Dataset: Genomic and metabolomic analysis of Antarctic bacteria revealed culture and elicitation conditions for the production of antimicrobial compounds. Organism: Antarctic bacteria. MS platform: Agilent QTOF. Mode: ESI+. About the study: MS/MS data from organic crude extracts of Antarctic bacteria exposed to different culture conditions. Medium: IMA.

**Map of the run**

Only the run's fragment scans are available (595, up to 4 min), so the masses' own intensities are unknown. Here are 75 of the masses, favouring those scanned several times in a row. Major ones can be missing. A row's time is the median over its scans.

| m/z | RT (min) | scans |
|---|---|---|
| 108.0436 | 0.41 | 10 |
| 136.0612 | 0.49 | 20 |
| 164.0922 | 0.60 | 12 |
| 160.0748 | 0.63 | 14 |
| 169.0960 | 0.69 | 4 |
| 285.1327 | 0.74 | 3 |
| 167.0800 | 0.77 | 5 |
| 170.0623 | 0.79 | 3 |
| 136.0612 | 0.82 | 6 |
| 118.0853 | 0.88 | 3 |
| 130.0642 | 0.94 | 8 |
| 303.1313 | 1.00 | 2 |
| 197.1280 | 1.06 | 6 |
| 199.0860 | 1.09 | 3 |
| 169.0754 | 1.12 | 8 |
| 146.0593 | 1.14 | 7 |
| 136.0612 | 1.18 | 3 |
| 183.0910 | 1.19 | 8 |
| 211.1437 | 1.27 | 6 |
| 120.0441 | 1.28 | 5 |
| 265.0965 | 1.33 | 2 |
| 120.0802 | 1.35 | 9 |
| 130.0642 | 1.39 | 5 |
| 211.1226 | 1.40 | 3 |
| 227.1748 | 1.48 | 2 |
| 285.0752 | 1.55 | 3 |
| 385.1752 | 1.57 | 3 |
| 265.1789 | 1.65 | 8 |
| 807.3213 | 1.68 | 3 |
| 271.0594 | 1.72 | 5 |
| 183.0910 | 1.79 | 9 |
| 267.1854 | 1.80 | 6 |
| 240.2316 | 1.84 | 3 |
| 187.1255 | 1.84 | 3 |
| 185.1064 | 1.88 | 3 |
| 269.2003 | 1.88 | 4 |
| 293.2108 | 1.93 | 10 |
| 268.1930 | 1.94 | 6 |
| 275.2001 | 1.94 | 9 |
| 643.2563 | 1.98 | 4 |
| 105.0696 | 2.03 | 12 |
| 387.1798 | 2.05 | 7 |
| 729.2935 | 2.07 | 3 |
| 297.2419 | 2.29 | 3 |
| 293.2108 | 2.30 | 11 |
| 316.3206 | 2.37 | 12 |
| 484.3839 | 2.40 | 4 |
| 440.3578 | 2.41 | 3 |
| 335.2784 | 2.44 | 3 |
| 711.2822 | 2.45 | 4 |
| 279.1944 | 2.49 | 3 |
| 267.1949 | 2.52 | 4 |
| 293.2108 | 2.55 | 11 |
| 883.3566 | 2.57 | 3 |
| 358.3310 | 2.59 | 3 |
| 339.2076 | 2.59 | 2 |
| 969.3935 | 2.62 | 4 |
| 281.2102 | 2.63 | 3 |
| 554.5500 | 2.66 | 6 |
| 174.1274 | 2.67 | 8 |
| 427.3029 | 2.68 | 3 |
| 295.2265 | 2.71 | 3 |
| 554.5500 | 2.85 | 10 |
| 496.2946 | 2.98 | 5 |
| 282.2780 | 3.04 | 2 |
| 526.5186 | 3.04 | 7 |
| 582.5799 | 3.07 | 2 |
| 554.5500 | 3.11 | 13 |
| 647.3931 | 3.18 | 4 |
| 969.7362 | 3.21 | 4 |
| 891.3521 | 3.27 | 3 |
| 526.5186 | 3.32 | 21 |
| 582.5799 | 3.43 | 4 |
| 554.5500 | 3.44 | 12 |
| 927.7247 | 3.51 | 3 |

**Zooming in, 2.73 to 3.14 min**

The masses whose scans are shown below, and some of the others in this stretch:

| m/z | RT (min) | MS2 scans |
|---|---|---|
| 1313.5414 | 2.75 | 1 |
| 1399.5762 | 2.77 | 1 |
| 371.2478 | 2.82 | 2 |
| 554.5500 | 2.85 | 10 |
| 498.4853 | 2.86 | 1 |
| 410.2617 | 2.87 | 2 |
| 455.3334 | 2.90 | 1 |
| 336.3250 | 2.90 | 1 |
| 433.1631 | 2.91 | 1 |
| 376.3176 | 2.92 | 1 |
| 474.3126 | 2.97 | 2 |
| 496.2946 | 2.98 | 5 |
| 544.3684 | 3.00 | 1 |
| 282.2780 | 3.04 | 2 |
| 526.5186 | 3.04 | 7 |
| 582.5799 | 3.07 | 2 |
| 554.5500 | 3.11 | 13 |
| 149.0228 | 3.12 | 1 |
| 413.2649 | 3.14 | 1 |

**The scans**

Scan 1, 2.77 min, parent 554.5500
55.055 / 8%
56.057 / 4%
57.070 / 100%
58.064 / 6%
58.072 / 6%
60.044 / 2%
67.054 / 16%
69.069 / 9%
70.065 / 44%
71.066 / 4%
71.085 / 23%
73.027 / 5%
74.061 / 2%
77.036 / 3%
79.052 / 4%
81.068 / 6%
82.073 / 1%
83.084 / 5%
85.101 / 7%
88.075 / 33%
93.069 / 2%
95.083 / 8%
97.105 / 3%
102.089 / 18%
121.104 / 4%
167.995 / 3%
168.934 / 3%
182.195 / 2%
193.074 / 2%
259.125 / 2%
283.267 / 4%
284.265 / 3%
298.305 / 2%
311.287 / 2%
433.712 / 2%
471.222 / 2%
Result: Best ion formula, uncertain: C35H72NO3+. (p = 0.88).
Peak assignments:
  55.055 = C4H7+
  57.070 = C4H9+
  67.054 = C5H7+
  69.069 = C5H9+
  71.085 = C5H11+
  73.027 = C3H5O2+
  81.068 = C6H9+
  85.101 = C6H13+

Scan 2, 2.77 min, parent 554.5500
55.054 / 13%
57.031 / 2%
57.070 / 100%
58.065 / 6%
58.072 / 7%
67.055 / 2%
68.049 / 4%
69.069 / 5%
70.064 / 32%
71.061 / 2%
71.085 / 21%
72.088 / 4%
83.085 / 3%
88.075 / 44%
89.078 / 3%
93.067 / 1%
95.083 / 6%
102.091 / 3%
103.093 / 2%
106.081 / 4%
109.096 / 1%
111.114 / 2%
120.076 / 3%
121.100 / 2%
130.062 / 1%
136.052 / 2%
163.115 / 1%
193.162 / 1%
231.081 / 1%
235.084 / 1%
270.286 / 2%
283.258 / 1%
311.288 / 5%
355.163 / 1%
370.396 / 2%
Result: Best ion formula, uncertain: C35H72NO3+. (p = 0.88).
Peak assignments:
  55.054 = C4H7+
  57.070 = C4H9+
  69.069 = C5H9+
  71.085 = C5H11+

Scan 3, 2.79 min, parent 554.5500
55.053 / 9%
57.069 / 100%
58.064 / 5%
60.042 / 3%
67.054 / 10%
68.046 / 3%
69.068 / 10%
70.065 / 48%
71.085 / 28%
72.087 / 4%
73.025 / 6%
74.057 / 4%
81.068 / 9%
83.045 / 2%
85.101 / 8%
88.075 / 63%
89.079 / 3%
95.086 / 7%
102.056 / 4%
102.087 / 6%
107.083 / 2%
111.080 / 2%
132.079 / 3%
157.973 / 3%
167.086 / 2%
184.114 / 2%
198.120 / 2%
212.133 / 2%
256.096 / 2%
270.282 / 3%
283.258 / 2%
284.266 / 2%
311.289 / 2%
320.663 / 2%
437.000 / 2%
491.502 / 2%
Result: Best ion formula, uncertain: C35H72NO3+. (p = 0.88).
Peak assignments:
  55.053 = C4H7+
  57.069 = C4H9+
  67.054 = C5H7+
  71.085 = C5H11+
  85.101 = C6H13+
  95.086 = C7H11+

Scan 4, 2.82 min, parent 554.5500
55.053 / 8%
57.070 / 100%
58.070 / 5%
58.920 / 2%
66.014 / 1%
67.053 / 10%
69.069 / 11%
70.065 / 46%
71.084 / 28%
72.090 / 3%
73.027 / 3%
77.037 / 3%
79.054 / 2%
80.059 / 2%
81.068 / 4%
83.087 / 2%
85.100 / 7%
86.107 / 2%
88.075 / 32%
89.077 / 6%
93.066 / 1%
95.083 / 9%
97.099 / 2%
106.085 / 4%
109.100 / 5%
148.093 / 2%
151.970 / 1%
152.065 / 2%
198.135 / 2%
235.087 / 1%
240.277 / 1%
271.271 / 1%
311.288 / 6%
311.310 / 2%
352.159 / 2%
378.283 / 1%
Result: Best ion formula, uncertain: C35H72NO3+. (p = 0.88).
Peak assignments:
  55.053 = C4H7+
  57.070 = C4H9+
  67.053 = C5H7+
  69.069 = C5H9+
  71.084 = C5H11+
  85.100 = C6H13+
  109.100 = C8H13+

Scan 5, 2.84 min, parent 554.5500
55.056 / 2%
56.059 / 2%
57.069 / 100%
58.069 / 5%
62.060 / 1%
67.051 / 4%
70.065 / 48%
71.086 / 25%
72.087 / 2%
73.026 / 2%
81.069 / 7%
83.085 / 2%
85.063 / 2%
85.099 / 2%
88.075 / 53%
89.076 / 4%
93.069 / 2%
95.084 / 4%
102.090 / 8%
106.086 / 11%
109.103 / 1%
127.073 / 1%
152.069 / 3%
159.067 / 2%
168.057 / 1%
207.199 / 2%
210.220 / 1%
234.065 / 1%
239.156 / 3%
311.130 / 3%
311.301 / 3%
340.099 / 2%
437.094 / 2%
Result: Best ion formula, uncertain: C35H72NO3+. (p = 0.88).
Peak assignments:
  57.069 = C4H9+
  71.086 = C5H11+
  81.069 = C6H9+
  95.084 = C7H11+

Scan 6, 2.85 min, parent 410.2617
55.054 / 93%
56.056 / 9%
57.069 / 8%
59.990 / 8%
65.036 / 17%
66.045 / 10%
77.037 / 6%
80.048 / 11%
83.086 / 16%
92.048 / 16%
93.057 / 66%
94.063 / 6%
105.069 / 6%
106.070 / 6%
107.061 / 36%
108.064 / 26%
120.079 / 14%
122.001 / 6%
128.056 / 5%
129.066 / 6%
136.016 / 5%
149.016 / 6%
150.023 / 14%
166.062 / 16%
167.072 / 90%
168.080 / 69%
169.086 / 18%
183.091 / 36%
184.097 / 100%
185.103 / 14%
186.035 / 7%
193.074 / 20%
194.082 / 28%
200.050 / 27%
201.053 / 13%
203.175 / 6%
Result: Best ion formula, uncertain: C25H36N3S+. (p = 0.78).
Peak assignments:
  55.054 = C4H7+
  57.069 = C4H9+
  59.990 = CH2NS+
  77.037 = C6H5+
  80.048 = C5H6N+
  83.086 = C6H11+
  92.048 = C6H6N+
  105.069 = C8H9+
  107.061 = C6H7N2+
  120.079 = C8H10N+
  149.016 = C7H5N2S+
  168.080 = C12H10N+
  183.091 = C12H11N2+
  193.074 = C13H9N2+

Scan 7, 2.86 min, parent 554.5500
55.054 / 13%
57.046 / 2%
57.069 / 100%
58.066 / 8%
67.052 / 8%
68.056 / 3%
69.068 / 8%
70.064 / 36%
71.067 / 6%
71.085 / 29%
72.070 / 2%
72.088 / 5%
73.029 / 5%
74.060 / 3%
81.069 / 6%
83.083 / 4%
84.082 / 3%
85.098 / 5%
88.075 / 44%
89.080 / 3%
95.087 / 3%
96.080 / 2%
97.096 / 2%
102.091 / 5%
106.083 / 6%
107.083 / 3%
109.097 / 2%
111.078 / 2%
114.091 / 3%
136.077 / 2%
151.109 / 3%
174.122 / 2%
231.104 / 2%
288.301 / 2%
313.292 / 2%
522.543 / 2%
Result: Best ion formula, uncertain: C35H72NO3+. (p = 0.88).
Peak assignments:
  55.054 = C4H7+
  57.069 = C4H9+
  69.068 = C5H9+
  71.085 = C5H11+
  73.029 = C3H5O2+
  81.069 = C6H9+

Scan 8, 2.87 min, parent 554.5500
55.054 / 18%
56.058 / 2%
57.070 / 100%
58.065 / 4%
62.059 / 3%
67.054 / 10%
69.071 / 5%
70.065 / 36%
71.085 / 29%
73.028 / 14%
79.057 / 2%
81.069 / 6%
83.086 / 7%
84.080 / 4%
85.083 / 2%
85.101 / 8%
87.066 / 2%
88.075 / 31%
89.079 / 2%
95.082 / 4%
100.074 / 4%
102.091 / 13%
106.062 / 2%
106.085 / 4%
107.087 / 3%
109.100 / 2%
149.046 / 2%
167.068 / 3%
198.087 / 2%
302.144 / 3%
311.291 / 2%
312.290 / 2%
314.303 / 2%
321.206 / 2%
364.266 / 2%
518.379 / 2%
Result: Best ion formula, uncertain: C35H72NO3+. (p = 0.88).
Peak assignments:
  55.054 = C4H7+
  57.070 = C4H9+
  67.054 = C5H7+
  69.071 = C5H9+
  71.085 = C5H11+
  73.028 = C3H5O2+
  81.069 = C6H9+
  83.086 = C6H11+
  85.101 = C6H13+

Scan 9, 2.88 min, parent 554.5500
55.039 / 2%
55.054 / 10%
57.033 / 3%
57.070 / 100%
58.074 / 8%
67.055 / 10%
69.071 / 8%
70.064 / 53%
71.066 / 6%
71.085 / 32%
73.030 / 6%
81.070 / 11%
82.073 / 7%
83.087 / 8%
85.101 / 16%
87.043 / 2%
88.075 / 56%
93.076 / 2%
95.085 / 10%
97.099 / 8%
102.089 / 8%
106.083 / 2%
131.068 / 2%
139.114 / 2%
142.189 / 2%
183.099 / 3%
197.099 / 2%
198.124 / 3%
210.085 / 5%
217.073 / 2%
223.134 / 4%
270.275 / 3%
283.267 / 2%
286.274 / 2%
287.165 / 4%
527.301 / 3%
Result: Best ion formula, uncertain: C35H72NO3+. (p = 0.88).
Peak assignments:
  55.054 = C4H7+
  57.070 = C4H9+
  67.055 = C5H7+
  71.085 = C5H11+
  81.070 = C6H9+
  83.087 = C6H11+
  85.101 = C6H13+
  95.085 = C7H11+

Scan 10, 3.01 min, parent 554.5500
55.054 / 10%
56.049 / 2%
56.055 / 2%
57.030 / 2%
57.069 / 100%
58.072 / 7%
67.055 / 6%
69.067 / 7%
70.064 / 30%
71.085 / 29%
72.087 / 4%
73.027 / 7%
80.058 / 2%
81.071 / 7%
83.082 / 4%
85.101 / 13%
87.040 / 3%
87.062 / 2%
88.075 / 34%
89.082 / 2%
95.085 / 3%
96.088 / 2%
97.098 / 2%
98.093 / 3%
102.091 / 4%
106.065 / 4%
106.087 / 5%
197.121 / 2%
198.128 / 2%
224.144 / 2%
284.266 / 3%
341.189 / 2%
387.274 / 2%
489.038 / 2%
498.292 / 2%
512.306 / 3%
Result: Best ion formula, uncertain: C35H72NO3+. (p = 0.88).
Peak assignments:
  55.054 = C4H7+
  57.069 = C4H9+
  67.055 = C5H7+
  71.085 = C5H11+
  73.027 = C3H5O2+
  81.071 = C6H9+
  85.101 = C6H13+

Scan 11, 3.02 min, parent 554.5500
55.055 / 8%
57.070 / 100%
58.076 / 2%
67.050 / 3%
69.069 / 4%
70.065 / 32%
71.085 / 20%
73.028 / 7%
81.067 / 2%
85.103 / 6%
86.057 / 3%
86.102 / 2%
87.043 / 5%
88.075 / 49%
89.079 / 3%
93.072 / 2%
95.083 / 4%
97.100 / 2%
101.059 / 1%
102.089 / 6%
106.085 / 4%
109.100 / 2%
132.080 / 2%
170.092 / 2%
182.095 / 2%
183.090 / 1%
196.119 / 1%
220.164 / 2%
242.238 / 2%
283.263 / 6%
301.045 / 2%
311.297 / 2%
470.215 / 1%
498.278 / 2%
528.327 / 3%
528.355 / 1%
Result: Best ion formula, uncertain: C35H72NO3+. (p = 0.88).
Peak assignments:
  55.055 = C4H7+
  57.070 = C4H9+
  69.069 = C5H9+
  71.085 = C5H11+
  73.028 = C3H5O2+
  87.043 = C4H7O2+
  283.263 = C18H35O2+

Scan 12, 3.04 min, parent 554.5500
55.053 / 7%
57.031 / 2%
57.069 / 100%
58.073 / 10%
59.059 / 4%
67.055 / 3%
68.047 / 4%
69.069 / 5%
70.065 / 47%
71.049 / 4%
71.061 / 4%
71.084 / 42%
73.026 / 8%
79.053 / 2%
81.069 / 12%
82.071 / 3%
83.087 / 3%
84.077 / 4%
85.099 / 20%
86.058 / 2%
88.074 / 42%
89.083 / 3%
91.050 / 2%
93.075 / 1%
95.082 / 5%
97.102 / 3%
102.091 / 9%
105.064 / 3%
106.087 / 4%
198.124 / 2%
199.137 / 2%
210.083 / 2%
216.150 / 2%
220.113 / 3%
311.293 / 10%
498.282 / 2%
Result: Best ion formula, uncertain: C35H72NO3+. (p = 0.88).
Peak assignments:
  55.053 = C4H7+
  57.069 = C4H9+
  69.069 = C5H9+
  71.084 = C5H11+
  81.069 = C6H9+
  85.099 = C6H13+
  311.293 = C20H39O2+

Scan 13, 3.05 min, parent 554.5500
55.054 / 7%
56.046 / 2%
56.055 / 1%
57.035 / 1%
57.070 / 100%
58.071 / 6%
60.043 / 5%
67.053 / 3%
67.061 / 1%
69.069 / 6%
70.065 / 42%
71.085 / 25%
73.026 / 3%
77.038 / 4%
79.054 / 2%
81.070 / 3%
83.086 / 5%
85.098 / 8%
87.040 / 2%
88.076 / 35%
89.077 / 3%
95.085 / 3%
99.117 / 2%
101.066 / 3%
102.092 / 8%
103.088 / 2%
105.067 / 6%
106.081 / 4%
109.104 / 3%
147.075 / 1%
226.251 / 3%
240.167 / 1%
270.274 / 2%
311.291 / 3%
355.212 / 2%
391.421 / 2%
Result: Best ion formula, uncertain: C35H72NO3+. (p = 0.88).
Peak assignments:
  55.054 = C4H7+
  57.070 = C4H9+
  69.069 = C5H9+
  71.085 = C5H11+
  83.086 = C6H11+

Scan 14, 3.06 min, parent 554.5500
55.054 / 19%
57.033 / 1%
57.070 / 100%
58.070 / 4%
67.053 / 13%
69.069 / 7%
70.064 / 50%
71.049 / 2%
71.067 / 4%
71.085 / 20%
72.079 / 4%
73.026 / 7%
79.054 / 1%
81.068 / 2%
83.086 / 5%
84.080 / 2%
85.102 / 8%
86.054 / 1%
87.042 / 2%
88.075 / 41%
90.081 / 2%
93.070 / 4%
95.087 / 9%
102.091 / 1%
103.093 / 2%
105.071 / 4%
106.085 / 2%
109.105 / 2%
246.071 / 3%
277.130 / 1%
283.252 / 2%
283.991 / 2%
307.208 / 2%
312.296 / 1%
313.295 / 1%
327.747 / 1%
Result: Best ion formula, uncertain: C35H72NO3+. (p = 0.88).
Peak assignments:
  55.054 = C4H7+
  57.070 = C4H9+
  67.053 = C5H7+
  69.069 = C5H9+
  71.085 = C5H11+
  83.086 = C6H11+
  85.102 = C6H13+
  93.070 = C7H9+

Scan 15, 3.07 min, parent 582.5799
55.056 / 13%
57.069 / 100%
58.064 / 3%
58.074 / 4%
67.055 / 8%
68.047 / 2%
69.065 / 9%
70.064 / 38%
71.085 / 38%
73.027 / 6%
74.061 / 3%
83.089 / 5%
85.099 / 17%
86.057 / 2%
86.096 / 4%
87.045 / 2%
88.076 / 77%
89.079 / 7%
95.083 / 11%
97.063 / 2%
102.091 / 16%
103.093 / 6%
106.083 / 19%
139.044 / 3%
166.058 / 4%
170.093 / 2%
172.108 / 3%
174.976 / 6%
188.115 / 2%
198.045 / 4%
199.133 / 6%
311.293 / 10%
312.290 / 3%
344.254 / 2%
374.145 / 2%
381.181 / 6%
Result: Candidate ion formulas, none certain: C37H76NO3+ 0.61. Top candidate: [M+H]+ of C37H75NO3. Assuming C37H76NO3+: assigned ions: 311.293 C20H39O2+, 199.133 C11H19O3+, 102.091 C5H12NO+, 88.076 C4H10NO+, 86.096 C5H12N+, 73.027 C3H5O2+, 71.085 C5H11+, 70.064 C4H8N+, 67.055 C5H7+, 57.069 C4H9+. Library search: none.

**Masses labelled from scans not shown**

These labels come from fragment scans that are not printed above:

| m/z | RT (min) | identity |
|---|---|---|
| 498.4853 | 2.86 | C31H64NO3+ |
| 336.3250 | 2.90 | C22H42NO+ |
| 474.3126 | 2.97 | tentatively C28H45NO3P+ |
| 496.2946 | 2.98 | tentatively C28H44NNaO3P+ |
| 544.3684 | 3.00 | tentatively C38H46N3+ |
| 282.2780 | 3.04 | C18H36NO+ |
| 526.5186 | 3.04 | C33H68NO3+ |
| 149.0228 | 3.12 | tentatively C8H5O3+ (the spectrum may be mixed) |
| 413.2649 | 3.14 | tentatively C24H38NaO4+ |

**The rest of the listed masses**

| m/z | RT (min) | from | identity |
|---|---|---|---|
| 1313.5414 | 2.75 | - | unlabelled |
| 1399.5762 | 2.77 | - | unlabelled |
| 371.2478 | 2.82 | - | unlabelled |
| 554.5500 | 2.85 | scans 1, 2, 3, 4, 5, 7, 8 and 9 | tentatively C35H72NO3+ |
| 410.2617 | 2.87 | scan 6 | tentatively C25H36N3S+ |
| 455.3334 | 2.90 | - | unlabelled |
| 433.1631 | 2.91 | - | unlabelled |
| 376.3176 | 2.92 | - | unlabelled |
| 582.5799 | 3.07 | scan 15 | unlabelled |
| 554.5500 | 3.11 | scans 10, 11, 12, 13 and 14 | tentatively C35H72NO3+ |